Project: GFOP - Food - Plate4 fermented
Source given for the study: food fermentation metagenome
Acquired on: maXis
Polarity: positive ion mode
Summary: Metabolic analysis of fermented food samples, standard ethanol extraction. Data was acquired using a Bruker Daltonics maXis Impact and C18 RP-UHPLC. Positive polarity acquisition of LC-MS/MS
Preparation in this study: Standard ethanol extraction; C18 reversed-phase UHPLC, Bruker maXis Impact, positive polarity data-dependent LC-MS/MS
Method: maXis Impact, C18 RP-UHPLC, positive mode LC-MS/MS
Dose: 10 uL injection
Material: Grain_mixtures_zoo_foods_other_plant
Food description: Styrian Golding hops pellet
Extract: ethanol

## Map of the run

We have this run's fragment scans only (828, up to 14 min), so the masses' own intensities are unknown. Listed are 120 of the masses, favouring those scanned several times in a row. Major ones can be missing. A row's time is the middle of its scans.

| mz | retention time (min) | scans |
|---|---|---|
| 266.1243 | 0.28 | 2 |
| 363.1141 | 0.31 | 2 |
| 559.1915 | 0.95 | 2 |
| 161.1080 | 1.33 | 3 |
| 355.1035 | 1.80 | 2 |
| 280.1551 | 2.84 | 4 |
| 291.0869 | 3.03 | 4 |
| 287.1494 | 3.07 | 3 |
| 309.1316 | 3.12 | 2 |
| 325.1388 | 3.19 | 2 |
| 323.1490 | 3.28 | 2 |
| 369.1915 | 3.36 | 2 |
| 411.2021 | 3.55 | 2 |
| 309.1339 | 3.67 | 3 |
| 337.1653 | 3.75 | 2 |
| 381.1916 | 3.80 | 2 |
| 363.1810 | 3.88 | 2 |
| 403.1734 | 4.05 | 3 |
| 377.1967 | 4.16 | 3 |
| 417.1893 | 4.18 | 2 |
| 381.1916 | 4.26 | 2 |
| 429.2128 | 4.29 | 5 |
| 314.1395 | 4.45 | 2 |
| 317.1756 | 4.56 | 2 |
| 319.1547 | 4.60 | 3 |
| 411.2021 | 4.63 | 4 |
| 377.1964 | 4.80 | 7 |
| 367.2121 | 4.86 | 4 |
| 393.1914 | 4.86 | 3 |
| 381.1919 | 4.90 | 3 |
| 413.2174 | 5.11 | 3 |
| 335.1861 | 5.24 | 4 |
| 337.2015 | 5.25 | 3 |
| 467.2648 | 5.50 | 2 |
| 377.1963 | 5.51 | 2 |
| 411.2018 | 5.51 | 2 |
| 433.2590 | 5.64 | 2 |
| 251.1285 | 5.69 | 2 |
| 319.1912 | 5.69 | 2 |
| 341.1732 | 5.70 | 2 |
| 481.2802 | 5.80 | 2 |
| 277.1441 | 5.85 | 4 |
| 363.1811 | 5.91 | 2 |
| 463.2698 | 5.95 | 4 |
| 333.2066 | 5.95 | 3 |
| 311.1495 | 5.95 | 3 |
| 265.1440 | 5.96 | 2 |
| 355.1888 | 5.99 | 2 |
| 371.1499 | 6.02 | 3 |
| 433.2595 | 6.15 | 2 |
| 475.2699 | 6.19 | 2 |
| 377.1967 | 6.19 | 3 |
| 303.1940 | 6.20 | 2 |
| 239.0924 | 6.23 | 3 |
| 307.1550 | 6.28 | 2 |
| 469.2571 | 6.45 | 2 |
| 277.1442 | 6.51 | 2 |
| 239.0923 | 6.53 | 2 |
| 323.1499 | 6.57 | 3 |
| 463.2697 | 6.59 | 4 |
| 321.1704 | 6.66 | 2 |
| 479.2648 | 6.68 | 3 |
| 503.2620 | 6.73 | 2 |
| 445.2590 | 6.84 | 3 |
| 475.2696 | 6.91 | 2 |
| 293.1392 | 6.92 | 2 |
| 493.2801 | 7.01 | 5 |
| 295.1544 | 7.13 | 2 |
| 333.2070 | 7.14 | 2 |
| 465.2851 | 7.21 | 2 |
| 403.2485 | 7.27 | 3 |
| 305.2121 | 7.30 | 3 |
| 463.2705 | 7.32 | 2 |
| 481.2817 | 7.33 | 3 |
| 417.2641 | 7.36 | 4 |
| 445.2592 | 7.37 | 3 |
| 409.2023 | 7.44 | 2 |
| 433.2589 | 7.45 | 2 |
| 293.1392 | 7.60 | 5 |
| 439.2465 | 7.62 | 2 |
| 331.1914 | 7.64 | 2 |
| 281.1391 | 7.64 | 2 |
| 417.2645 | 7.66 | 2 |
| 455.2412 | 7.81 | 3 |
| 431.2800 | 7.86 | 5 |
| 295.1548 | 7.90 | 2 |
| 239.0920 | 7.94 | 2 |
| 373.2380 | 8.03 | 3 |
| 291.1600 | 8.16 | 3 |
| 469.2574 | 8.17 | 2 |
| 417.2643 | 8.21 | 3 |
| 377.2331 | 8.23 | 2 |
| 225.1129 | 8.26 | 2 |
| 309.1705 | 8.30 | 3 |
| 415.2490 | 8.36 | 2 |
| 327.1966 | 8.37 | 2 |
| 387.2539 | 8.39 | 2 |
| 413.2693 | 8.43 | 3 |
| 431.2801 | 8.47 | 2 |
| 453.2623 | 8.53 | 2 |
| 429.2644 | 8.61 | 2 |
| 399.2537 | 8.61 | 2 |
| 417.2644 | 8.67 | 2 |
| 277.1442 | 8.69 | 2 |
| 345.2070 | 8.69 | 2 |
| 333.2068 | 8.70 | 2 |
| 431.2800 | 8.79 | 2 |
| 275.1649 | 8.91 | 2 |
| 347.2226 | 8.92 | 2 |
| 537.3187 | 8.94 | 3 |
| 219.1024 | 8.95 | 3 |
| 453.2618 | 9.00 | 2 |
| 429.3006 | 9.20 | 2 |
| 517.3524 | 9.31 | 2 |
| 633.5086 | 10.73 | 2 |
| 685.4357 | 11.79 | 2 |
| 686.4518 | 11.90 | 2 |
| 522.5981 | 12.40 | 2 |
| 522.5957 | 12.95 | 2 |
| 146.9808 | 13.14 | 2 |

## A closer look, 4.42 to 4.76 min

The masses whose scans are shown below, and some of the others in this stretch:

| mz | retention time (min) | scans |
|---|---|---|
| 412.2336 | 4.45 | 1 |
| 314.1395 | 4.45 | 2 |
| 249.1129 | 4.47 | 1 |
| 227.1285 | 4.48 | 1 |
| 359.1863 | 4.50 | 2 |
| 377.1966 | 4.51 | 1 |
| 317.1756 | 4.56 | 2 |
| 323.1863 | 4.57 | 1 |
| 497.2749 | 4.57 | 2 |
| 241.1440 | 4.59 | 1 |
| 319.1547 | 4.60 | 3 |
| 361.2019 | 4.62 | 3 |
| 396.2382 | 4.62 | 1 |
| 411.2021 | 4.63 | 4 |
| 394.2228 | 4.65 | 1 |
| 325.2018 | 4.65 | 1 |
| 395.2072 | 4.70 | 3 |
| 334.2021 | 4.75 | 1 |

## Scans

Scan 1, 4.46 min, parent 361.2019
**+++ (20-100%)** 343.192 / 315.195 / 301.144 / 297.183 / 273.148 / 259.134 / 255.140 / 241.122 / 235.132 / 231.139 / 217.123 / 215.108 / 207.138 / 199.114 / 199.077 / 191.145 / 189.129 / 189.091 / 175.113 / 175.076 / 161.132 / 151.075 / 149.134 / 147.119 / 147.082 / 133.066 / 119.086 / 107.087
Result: [M+H]+ of C21H28O5; best candidate, uncertain: Tricyclodehydroisohumulone, C=C(C)C1CC23C(O)=C(C(=O)CC(C)C)C(=O)C2(O)C(=O)CC3C1(C)C. Estimated probability 0.65. Likely class: Prenol lipids.
Candidates for C21H28O5 [M+H]+, with the chance of each: 0.65 Tricyclodehydroisohumulone, C=C(C)C1CC23C(O)=C(C(=O)CC(C)C)C(=O)C2(O)C(=O)CC3C1(C)C; 0.35 not listed
Peak assignments: m/z 107.087 C8H11+; m/z 119.086 C9H11+; m/z 133.066 C9H9O+; m/z 147.082 C10H11O+; m/z 149.134 C11H17+; m/z 161.132 C12H17+; m/z 175.076 C11H11O2+ loss of C10H18O3; m/z 175.113 C12H15O+ loss of C9H14O4; m/z 189.129 C13H17O+ loss of C8H12O4; m/z 199.077 C13H11O2+ loss of C8H18O3; m/z 199.114 C14H15O+ loss of C7H14O4; m/z 215.108 C14H15O2+ loss of C7H14O3; m/z 217.123 C14H17O2+ loss of C7H12O3; m/z 231.139 C15H19O2+ loss of C6H10O3; m/z 241.122 C16H17O2+ loss of C5H12O3; m/z 255.140 C17H19O2+ loss of C4H10O3; m/z 259.134 C16H19O3+ loss of C5H10O2; m/z 273.148 C17H21O3+ loss of C4H8O2; m/z 301.144 C18H21O4+ loss of C3H8O; m/z 343.192 C21H27O4+ loss of H2O

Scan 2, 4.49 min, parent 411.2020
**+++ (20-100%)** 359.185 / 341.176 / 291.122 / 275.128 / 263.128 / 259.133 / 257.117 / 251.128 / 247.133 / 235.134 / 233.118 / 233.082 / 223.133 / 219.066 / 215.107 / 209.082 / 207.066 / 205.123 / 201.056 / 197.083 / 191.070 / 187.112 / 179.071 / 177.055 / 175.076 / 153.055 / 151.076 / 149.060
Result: Ion formula probably C21H31O8+. Estimated probability 0.77.
Peak assignments: m/z 149.060 C9H9O2+; m/z 151.076 C9H11O2+; m/z 153.055 C8H9O3+; m/z 175.076 C11H11O2+; m/z 177.055 C10H9O3+; m/z 179.071 C10H11O3+; m/z 187.112 C13H15O+; m/z 191.070 C11H11O3+; m/z 197.083 C10H13O4+; m/z 201.056 C12H9O3+; m/z 205.123 C13H17O2+; m/z 207.066 C11H11O4+; m/z 209.082 C11H13O4+; m/z 215.107 C14H15O2+ loss of C7H16O6; m/z 219.066 C12H11O4+ loss of C9H20O4; m/z 223.133 C13H19O3+ loss of C8H12O5; m/z 233.082 C13H13O4+ loss of C8H18O4; m/z 233.118 C14H17O3+ loss of C7H14O5; m/z 235.134 C14H19O3+ loss of C7H12O5; m/z 247.133 C15H19O3+ loss of C6H12O5; m/z 251.128 C14H19O4+ loss of C7H12O4; m/z 259.133 C16H19O3+ loss of C5H12O5; m/z 275.128 C16H19O4+ loss of C5H12O4

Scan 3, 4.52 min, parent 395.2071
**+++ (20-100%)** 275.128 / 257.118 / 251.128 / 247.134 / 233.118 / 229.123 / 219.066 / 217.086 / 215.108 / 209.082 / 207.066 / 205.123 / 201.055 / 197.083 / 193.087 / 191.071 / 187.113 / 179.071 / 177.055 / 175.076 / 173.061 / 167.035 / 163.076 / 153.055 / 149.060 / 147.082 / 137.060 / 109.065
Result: C21H31O7+; most likely C21H30O7 as [M+H]+. No structure assigned. Estimated probability 0.95.
Peak assignments: m/z 109.065 C7H9O+; m/z 137.060 C8H9O2+; m/z 147.082 C10H11O+; m/z 149.060 C9H9O2+; m/z 153.055 C8H9O3+; m/z 163.076 C10H11O2+; m/z 167.035 C8H7O4+; m/z 173.061 C11H9O2+; m/z 175.076 C11H11O2+; m/z 177.055 C10H9O3+; m/z 179.071 C10H11O3+; m/z 187.113 C13H15O+; m/z 191.071 C11H11O3+; m/z 193.087 C11H13O3+; m/z 201.055 C12H9O3+; m/z 205.123 C13H17O2+ loss of C8H14O5; m/z 207.066 C11H11O4+ loss of C10H20O3; m/z 209.082 C11H13O4+ loss of C10H18O3; m/z 215.108 C14H15O2+ loss of C7H16O5; m/z 217.086 C13H13O3+ loss of C8H18O4; m/z 219.066 C12H11O4+ loss of C9H20O3; m/z 229.123 C15H17O2+ loss of C6H14O5; m/z 233.118 C14H17O3+ loss of C7H14O4; m/z 247.134 C15H19O3+ loss of C6H12O4; m/z 251.128 C14H19O4+ loss of C7H12O3; m/z 275.128 C16H19O4+ loss of C5H12O3

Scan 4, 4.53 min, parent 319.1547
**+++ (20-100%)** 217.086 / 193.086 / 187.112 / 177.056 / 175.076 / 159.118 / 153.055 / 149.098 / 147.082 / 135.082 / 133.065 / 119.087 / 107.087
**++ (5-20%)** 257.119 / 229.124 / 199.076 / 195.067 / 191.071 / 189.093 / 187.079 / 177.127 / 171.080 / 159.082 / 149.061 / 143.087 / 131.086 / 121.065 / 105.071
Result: C18H23O5+; most likely C18H22O5 as [M+H]+. No structure assigned. Estimated probability 0.71.
Peak assignments: m/z 105.071 C8H9+; m/z 107.087 C8H11+; m/z 119.087 C9H11+; m/z 121.065 C8H9O+ loss of C10H14O4; m/z 131.086 C10H11+ loss of C8H12O5; m/z 133.065 C9H9O+ loss of C9H14O4; m/z 135.082 C9H11O+ loss of C9H12O4; m/z 143.087 C11H11+ loss of C7H12O5; m/z 147.082 C10H11O+ loss of C8H12O4; m/z 149.061 C9H9O2+ loss of C9H14O3; m/z 149.098 C10H13O+ loss of C8H10O4; m/z 153.055 C8H9O3+ loss of C10H14O2; m/z 159.082 C11H11O+ loss of C7H12O4; m/z 159.118 C12H15+ loss of C6H8O5; m/z 175.076 C11H11O2+ loss of C7H12O3; m/z 177.056 C10H9O3+ loss of C8H14O2; m/z 187.112 C13H15O+ loss of C5H8O4; m/z 189.093 C12H13O2+ loss of C6H10O3; m/z 191.071 C11H11O3+ loss of C7H12O2; m/z 193.086 C11H13O3+ loss of C7H10O2; m/z 195.067 C10H11O4+ loss of C8H12O; m/z 199.076 C13H11O2+ loss of C5H12O3; m/z 217.086 C13H13O3+ loss of C5H10O2; m/z 229.124 C15H17O2+ loss of C3H6O3; m/z 257.119 C16H17O3+ loss of C2H6O2

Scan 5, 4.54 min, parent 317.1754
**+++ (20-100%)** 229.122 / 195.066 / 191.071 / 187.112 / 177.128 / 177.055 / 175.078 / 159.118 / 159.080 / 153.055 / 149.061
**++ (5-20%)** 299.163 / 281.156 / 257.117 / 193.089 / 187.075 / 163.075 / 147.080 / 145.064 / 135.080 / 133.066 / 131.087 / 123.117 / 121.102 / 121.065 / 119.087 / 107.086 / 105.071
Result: C19H25O4+; most likely C19H24O4 as [M+H]+. No structure assigned. Estimated probability 0.84.
Candidates for C19H24O4 [M+H]+, with the chance of each: 0.07 CC1=CC2c3c(O)cc(CCC(=O)O)cc3OC(C)(C)C2CC1; 0.03 CC(=O)c1c(O)cc2c3c1OC(C)(C)C1CCCC(C)(CC31)O2; 0.90 not listed
Peak assignments: m/z 105.071 C8H9+; m/z 107.086 C8H11+; m/z 119.087 C9H11+ loss of C10H14O4; m/z 121.065 C8H9O+ loss of C11H16O3; m/z 121.102 C9H13+ loss of C10H12O4; m/z 123.117 C9H15+ loss of C10H10O4; m/z 131.087 C10H11+ loss of C9H14O4; m/z 133.066 C9H9O+ loss of C10H16O3; m/z 149.061 C9H9O2+ loss of C10H16O2; m/z 153.055 C8H9O3+ loss of C11H16O; m/z 159.118 C12H15+ loss of C7H10O4; m/z 177.055 C10H9O3+ loss of C9H16O; m/z 177.128 C12H17O+ loss of C7H8O3; m/z 187.112 C13H15O+ loss of C6H10O3; m/z 191.071 C11H11O3+ loss of C8H14O; m/z 195.066 C10H11O4+ loss of C9H14; m/z 229.122 C15H17O2+ loss of C4H8O2; m/z 281.156 C19H21O2+ loss of 2 H2O

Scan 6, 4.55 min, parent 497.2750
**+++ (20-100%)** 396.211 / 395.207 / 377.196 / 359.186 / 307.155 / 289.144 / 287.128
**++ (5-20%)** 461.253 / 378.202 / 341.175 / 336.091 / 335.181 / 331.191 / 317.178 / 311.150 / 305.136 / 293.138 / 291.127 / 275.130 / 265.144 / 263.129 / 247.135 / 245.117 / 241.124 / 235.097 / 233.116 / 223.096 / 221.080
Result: Ion formula C26H41O9+; adduct and structure open. This scan alone may not settle the call. Estimated probability 0.96.
Peak assignments: m/z 223.096 C12H15O4+; m/z 235.097 C13H15O4+; m/z 241.124 C16H17O2+; m/z 247.135 C15H19O3+; m/z 263.129 C15H19O4+; m/z 265.144 C15H21O4+; m/z 275.130 C16H19O4+; m/z 289.144 C17H21O4+; m/z 307.155 C17H23O5+ loss of C9H18O4; m/z 311.150 C16H23O6+ loss of C10H18O3; m/z 331.191 C20H27O4+ loss of C6H14O5; m/z 377.196 C21H29O6+ loss of C5H12O3; m/z 395.207 C21H31O7+ loss of C5H10O2; m/z 461.253 C26H37O7+ loss of 2 H2O

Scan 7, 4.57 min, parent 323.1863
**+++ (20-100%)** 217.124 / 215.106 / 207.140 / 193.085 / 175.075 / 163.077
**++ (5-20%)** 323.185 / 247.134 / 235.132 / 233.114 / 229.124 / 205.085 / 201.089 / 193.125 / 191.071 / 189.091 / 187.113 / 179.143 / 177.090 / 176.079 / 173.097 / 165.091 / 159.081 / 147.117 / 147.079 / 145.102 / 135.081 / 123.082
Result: Ion formula C18H27O5+; adduct and structure open. Estimated probability 0.94.
Peak assignments: m/z 123.082 C8H11O+; m/z 135.081 C9H11O+ loss of C9H16O4; m/z 145.102 C11H13+ loss of C7H14O5; m/z 147.117 C11H15+ loss of C7H12O5; m/z 159.081 C11H11O+ loss of C7H16O4; m/z 163.077 C10H11O2+ loss of C8H16O3; m/z 165.091 C10H13O2+ loss of C8H14O3; m/z 173.097 C12H13O+ loss of C6H14O4; m/z 175.075 C11H11O2+ loss of C7H16O3; m/z 187.113 C13H15O+ loss of C5H12O4; m/z 189.091 C12H13O2+ loss of C6H14O3; m/z 191.071 C11H11O3+ loss of C7H16O2; m/z 207.140 C13H19O2+ loss of C5H8O3; m/z 217.124 C14H17O2+ loss of C4H10O3; m/z 229.124 C15H17O2+; m/z 247.134 C15H19O3+ loss of C3H8O2; m/z 323.185 C18H27O5+ (precursor)

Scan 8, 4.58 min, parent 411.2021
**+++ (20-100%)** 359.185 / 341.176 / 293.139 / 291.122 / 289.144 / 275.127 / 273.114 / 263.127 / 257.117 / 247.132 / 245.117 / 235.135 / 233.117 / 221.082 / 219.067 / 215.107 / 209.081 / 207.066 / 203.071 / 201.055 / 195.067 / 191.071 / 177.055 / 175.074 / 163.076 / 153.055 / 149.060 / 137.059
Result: Ion formula probably C21H31O8+. Estimated probability 0.77.
Peak assignments: m/z 149.060 C9H9O2+; m/z 153.055 C8H9O3+; m/z 163.076 C10H11O2+; m/z 177.055 C10H9O3+; m/z 191.071 C11H11O3+; m/z 195.067 C10H11O4+; m/z 203.071 C12H11O3+; m/z 207.066 C11H11O4+; m/z 209.081 C11H13O4+; m/z 215.107 C14H15O2+ loss of C7H16O6; m/z 219.067 C12H11O4+ loss of C9H20O4; m/z 221.082 C12H13O4+ loss of C9H18O4; m/z 235.135 C14H19O3+ loss of C7H12O5; m/z 245.117 C15H17O3+ loss of C6H14O5; m/z 289.144 C17H21O4+ loss of C4H10O4; m/z 293.139 C16H21O5+ loss of C5H10O3

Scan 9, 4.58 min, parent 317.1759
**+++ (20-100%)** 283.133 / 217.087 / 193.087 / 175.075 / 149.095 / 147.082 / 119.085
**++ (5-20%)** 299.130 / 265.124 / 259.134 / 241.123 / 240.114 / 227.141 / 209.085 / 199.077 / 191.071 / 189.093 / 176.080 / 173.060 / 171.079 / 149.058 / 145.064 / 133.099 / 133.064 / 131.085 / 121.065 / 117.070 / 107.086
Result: Ion formula probably C19H25O4+. Estimated probability 0.86.
Peak assignments: m/z 107.086 C8H11+; m/z 117.070 C9H9+; m/z 121.065 C8H9O+ loss of C11H16O3; m/z 131.085 C10H11+ loss of C9H14O4; m/z 147.082 C10H11O+ loss of C9H14O3; m/z 173.060 C11H9O2+ loss of C8H16O2; m/z 189.093 C12H13O2+ loss of C7H12O2; m/z 191.071 C11H11O3+ loss of C8H14O; m/z 193.087 C11H13O3+ loss of C8H12O; m/z 199.077 C13H11O2+ loss of C6H14O2; m/z 217.087 C13H13O3+ loss of C6H12O; m/z 241.123 C16H17O2+ loss of C3H8O2; m/z 259.134 C16H19O3+ loss of C3H6O; m/z 265.124 C18H17O2+; m/z 283.133 C18H19O3+

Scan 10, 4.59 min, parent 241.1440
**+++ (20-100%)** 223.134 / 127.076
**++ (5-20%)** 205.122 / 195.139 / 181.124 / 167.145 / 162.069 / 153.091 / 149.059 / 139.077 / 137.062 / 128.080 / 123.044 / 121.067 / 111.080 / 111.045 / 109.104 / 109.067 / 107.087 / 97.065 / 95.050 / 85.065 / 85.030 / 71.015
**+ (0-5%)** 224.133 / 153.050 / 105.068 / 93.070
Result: Ion formula C13H21O4+; adduct and structure open. Estimated probability 0.97.
Peak assignments: m/z 85.065 C5H9O+ loss of C8H12O3; m/z 93.070 C7H9+ loss of C6H12O4; m/z 95.050 C6H7O+ loss of C7H14O3; m/z 97.065 C6H9O+ loss of C7H12O3; m/z 107.087 C8H11+ loss of C5H10O4; m/z 111.045 C6H7O2+ loss of C7H14O2; m/z 111.080 C7H11O+ loss of C6H10O3; m/z 123.044 C7H7O2+ loss of C6H14O2; m/z 127.076 C7H11O2+ loss of C6H10O2; m/z 153.091 C9H13O2+ loss of C4H8O2; m/z 167.145 C11H19O+ loss of C2H2O3; m/z 181.124 C11H17O2+ loss of C2H4O2; m/z 195.139 C12H19O2+ loss of CH2O2; m/z 223.134 C13H19O3+ loss of H2O

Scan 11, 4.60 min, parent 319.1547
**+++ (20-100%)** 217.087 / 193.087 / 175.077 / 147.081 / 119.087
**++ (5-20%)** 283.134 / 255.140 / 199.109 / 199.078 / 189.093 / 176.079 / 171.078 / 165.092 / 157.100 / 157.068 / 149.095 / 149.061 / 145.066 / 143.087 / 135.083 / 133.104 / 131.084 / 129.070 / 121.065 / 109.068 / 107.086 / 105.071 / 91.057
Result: C18H23O5+; most likely C18H22O5 as [M+H]+. No structure assigned. Estimated probability 0.82.
Peak assignments: m/z 105.071 C8H9+; m/z 107.086 C8H11+; m/z 121.065 C8H9O+ loss of C10H14O4; m/z 129.070 C10H9+ loss of C8H14O5; m/z 143.087 C11H11+ loss of C7H12O5; m/z 145.066 C10H9O+ loss of C8H14O4; m/z 147.081 C10H11O+ loss of C8H12O4; m/z 149.061 C9H9O2+ loss of C9H14O3; m/z 165.092 C10H13O2+ loss of C8H10O3; m/z 175.077 C11H11O2+ loss of C7H12O3; m/z 189.093 C12H13O2+ loss of C6H10O3; m/z 193.087 C11H13O3+ loss of C7H10O2; m/z 217.087 C13H13O3+ loss of C5H10O2; m/z 255.140 C17H19O2+ loss of CH2O2 + H2O; m/z 283.134 C18H19O3+ loss of 2 H2O

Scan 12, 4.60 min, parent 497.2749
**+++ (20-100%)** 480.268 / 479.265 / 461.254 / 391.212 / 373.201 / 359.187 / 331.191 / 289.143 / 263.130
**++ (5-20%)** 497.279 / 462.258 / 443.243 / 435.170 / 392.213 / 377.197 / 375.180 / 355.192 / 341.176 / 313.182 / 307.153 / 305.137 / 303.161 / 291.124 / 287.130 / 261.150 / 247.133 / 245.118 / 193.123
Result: Ion formula C26H41O9+; adduct and structure open. Estimated probability 0.98.
Peak assignments: m/z 193.123 C12H17O2+; m/z 245.118 C15H17O3+; m/z 247.133 C15H19O3+; m/z 261.150 C16H21O3+; m/z 263.130 C15H19O4+; m/z 291.124 C16H19O5+; m/z 303.161 C18H23O4+ loss of C8H18O5; m/z 331.191 C20H27O4+ loss of C6H14O5; m/z 377.197 C21H29O6+ loss of C5H12O3; m/z 391.212 C22H31O6+ loss of C4H10O3; m/z 443.243 C26H35O6+ loss of 3 H2O; m/z 461.254 C26H37O7+ loss of 2 H2O; m/z 479.265 C26H39O8+ loss of H2O; m/z 497.279 C26H41O9+ (precursor)

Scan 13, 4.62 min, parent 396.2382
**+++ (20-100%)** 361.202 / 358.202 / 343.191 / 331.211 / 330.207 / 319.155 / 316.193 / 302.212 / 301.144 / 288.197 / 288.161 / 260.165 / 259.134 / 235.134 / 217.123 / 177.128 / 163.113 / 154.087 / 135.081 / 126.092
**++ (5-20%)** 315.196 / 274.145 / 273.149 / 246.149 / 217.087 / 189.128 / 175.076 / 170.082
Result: Ion formula probably C21H34NO6+. Estimated probability 0.87.
Peak assignments: m/z 135.081 C9H11O+; m/z 154.087 C8H12NO2+; m/z 163.113 C11H15O+; m/z 170.082 C8H12NO3+; m/z 175.076 C11H11O2+; m/z 177.128 C12H17O+; m/z 189.128 C13H17O+; m/z 217.087 C13H13O3+; m/z 217.123 C14H17O2+ loss of C7H17NO4; m/z 235.134 C14H19O3+ loss of C7H15NO3; m/z 246.149 C15H20NO2+ loss of C6H14O4; m/z 260.165 C16H22NO2+ loss of C5H12O4; m/z 288.197 C18H26NO2+ loss of C3H8O4; m/z 301.144 C18H21O4+; m/z 302.212 C19H28NO2+ loss of C2H6O4; m/z 315.196 C20H27O3+; m/z 316.193 C19H26NO3+; m/z 319.155 C18H23O5+; m/z 330.207 C20H28NO3+; m/z 343.191 C21H27O4+ loss of 2 H2O + NH3; m/z 361.202 C21H29O5+ loss of H2O + NH3

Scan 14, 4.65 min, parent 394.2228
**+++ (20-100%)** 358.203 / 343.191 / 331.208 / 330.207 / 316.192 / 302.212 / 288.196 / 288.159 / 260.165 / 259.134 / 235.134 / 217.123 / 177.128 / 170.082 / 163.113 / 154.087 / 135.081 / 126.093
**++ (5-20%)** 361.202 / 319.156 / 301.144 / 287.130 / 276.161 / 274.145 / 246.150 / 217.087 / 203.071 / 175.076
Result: Ion formula probably C21H32NO6+. Estimated probability 0.83.
Peak assignments: m/z 126.093 C7H12NO+; m/z 135.081 C9H11O+; m/z 154.087 C8H12NO2+; m/z 163.113 C11H15O+; m/z 170.082 C8H12NO3+; m/z 175.076 C11H11O2+; m/z 177.128 C12H17O+; m/z 203.071 C12H11O3+ loss of C9H21NO3; m/z 217.087 C13H13O3+ loss of C8H19NO3; m/z 217.123 C14H17O2+ loss of C7H15NO4; m/z 235.134 C14H19O3+ loss of C7H13NO3; m/z 246.150 C15H20NO2+ loss of C6H12O4; m/z 259.134 C16H19O3+ loss of C5H13NO3; m/z 260.165 C16H22NO2+ loss of C5H10O4; m/z 274.145 C16H20NO3+ loss of C5H12O3; m/z 276.161 C16H22NO3+ loss of C5H10O3; m/z 288.159 C17H22NO3+ loss of C4H10O3; m/z 288.196 C18H26NO2+ loss of C3H6O4; m/z 301.144 C18H21O4+; m/z 302.212 C19H28NO2+ loss of C2H4O4; m/z 316.192 C19H26NO3+ loss of C2H6O3; m/z 319.156 C18H23O5+ loss of C3H9NO; m/z 330.207 C20H28NO3+ loss of CH2O2 + H2O; m/z 358.203 C21H28NO4+ loss of 2 H2O

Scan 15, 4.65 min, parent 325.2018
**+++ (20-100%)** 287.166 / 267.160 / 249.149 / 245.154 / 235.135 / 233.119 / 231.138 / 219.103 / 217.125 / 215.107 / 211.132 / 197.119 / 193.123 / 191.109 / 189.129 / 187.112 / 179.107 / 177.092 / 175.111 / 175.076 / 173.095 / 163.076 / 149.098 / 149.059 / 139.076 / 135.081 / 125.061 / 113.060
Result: Ion formula probably C18H29O5+. Estimated probability 0.83.
Peak assignments: m/z 113.060 C6H9O2+; m/z 125.061 C7H9O2+; m/z 135.081 C9H11O+ loss of C9H18O4; m/z 139.076 C8H11O2+ loss of C10H18O3; m/z 149.098 C10H13O+ loss of C8H16O4; m/z 163.076 C10H11O2+ loss of C8H18O3; m/z 175.076 C11H11O2+; m/z 177.092 C11H13O2+ loss of C7H16O3; m/z 179.107 C11H15O2+ loss of C7H14O3; m/z 189.129 C13H17O+ loss of C5H12O4; m/z 193.123 C12H17O2+ loss of C6H12O3; m/z 197.119 C11H17O3+ loss of C7H12O2; m/z 231.138 C15H19O2+; m/z 235.135 C14H19O3+ loss of C4H10O2; m/z 245.154 C16H21O2+; m/z 249.149 C15H21O3+ loss of C3H8O2; m/z 267.160 C15H23O4+ loss of C3H6O

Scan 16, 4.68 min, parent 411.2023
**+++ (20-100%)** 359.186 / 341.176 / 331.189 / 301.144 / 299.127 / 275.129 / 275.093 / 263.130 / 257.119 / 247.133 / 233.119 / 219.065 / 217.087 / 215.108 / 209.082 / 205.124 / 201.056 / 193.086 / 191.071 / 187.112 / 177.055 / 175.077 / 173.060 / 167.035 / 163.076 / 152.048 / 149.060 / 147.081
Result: C21H31O8+; most likely C21H30O8 as [M+H]+. No structure assigned. Estimated probability 0.74.
Peak assignments: m/z 147.081 C10H11O+; m/z 149.060 C9H9O2+; m/z 152.048 C8H8O3+•; m/z 163.076 C10H11O2+; m/z 167.035 C8H7O4+; m/z 173.060 C11H9O2+; m/z 175.077 C11H11O2+; m/z 177.055 C10H9O3+; m/z 187.112 C13H15O+; m/z 191.071 C11H11O3+; m/z 193.086 C11H13O3+; m/z 201.056 C12H9O3+; m/z 205.124 C13H17O2+; m/z 209.082 C11H13O4+; m/z 215.108 C14H15O2+ loss of C7H16O6; m/z 217.087 C13H13O3+ loss of C8H18O5; m/z 219.065 C12H11O4+ loss of C9H20O4; m/z 233.119 C14H17O3+ loss of C7H14O5; m/z 247.133 C15H19O3+ loss of C6H12O5; m/z 263.130 C15H19O4+ loss of C6H12O4; m/z 275.129 C16H19O4+ loss of C5H12O4; m/z 301.144 C18H21O4+

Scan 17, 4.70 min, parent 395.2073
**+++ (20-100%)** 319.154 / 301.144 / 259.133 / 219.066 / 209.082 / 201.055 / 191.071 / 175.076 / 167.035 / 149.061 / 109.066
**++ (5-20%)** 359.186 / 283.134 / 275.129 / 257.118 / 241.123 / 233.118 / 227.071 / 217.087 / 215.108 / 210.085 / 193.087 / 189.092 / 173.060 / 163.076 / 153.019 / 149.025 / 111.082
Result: C21H31O7+; most likely C21H30O7 as [M+H]+. No structure assigned. Estimated probability 0.77.
Peak assignments: m/z 109.066 C7H9O+; m/z 111.082 C7H11O+; m/z 149.025 C8H5O3+; m/z 149.061 C9H9O2+; m/z 153.019 C7H5O4+; m/z 163.076 C10H11O2+; m/z 167.035 C8H7O4+; m/z 173.060 C11H9O2+; m/z 175.076 C11H11O2+; m/z 189.092 C12H13O2+; m/z 191.071 C11H11O3+; m/z 193.087 C11H13O3+; m/z 201.055 C12H9O3+; m/z 209.082 C11H13O4+ loss of C10H18O3; m/z 215.108 C14H15O2+ loss of C7H16O5; m/z 217.087 C13H13O3+ loss of C8H18O4; m/z 219.066 C12H11O4+ loss of C9H20O3; m/z 233.118 C14H17O3+ loss of C7H14O4; m/z 259.133 C16H19O3+ loss of C5H12O4; m/z 275.129 C16H19O4+ loss of C5H12O3; m/z 283.134 C18H19O3+; m/z 301.144 C18H21O4+; m/z 319.154 C18H23O5+ loss of C3H8O2; m/z 359.186 C21H27O5+ loss of 2 H2O

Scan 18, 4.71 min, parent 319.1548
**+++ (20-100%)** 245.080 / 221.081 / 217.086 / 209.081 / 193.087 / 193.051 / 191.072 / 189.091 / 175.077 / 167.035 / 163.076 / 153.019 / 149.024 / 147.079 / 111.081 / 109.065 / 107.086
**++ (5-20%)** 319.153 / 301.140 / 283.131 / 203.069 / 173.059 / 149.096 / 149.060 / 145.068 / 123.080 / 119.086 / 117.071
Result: C18H23O5+; most likely C18H22O5 as [M+H]+. No structure assigned. Estimated probability 0.86.
Peak assignments: m/z 107.086 C8H11+; m/z 109.065 C7H9O+; m/z 111.081 C7H11O+; m/z 117.071 C9H9+; m/z 119.086 C9H11+; m/z 149.024 C8H5O3+ loss of C10H18O2; m/z 149.060 C9H9O2+ loss of C9H14O3; m/z 149.096 C10H13O+ loss of C8H10O4; m/z 153.019 C7H5O4+ loss of C11H18O; m/z 163.076 C10H11O2+ loss of C8H12O3; m/z 167.035 C8H7O4+ loss of C10H16O; m/z 175.077 C11H11O2+ loss of C7H12O3; m/z 189.091 C12H13O2+ loss of C6H10O3; m/z 191.072 C11H11O3+ loss of C7H12O2; m/z 193.051 C10H9O4+ loss of C8H14O; m/z 193.087 C11H13O3+ loss of C7H10O2; m/z 209.081 C11H13O4+ loss of C7H10O; m/z 217.086 C13H13O3+ loss of C5H10O2; m/z 221.081 C12H13O4+ loss of C6H10O; m/z 319.153 C18H23O5+ (precursor)

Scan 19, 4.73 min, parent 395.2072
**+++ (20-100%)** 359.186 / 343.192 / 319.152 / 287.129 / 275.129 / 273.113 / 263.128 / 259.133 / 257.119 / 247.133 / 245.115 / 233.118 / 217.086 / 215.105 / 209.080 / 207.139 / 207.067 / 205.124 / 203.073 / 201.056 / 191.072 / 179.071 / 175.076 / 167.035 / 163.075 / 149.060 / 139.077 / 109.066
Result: C21H31O7+; most likely C21H30O7 as [M+H]+. No structure assigned. Estimated probability 0.75.
Peak assignments: m/z 109.066 C7H9O+; m/z 139.077 C8H11O2+; m/z 149.060 C9H9O2+; m/z 167.035 C8H7O4+; m/z 175.076 C11H11O2+; m/z 179.071 C10H11O3+; m/z 191.072 C11H11O3+; m/z 201.056 C12H9O3+; m/z 205.124 C13H17O2+ loss of C8H14O5; m/z 207.067 C11H11O4+ loss of C10H20O3; m/z 207.139 C13H19O2+ loss of C8H12O5; m/z 217.086 C13H13O3+ loss of C8H18O4; m/z 233.118 C14H17O3+ loss of C7H14O4; m/z 247.133 C15H19O3+ loss of C6H12O4; m/z 259.133 C16H19O3+ loss of C5H12O4; m/z 263.128 C15H19O4+ loss of C6H12O3; m/z 275.129 C16H19O4+ loss of C5H12O3; m/z 359.186 C21H27O5+ loss of 2 H2O

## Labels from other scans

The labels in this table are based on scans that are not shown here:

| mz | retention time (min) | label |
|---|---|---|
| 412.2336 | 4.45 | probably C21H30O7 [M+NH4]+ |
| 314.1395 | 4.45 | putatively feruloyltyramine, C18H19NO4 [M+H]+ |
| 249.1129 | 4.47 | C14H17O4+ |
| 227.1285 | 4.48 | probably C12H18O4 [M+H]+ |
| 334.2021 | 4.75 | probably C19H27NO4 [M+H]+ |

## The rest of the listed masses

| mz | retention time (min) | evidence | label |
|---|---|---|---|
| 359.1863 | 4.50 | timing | probably [M+H-2H2O]+ of the molecule that gives 412.2336 (C21H30O7) |
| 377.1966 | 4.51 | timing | probably [M+H-H2O]+ of the molecule that gives 412.2336 (C21H30O7) |
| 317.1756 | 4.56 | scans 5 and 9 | probably C19H24O4 [M+H]+ |
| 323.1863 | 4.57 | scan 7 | C18H27O5+ |
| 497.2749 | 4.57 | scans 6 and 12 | probably C26H41O9+ |
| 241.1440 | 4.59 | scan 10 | C13H21O4+ |
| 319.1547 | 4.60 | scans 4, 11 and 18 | probably C18H22O5 [M+H]+ |
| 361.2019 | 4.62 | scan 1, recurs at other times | tentatively Tricyclodehydroisohumulone, C21H28O5 [M+H]+ (perhaps background, or a peak's tail) |
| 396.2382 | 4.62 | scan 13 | tentatively C21H34NO6+ |
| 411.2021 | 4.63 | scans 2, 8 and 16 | probably C21H30O8 [M+H]+ |
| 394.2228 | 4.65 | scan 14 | tentatively C21H32NO6+ |
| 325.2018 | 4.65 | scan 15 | tentatively C18H29O5+ |
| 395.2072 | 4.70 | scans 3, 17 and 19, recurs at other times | probably C21H30O7 [M+H]+ (perhaps background, or a peak's tail) |

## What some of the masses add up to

- At 4.45 min, 3 masses probably come from one molecule, C21H30O7: 412.2336 [M+NH4]+, 377.1966 [M+H-H2O]+ and 359.1863 [M+H-2H2O]+.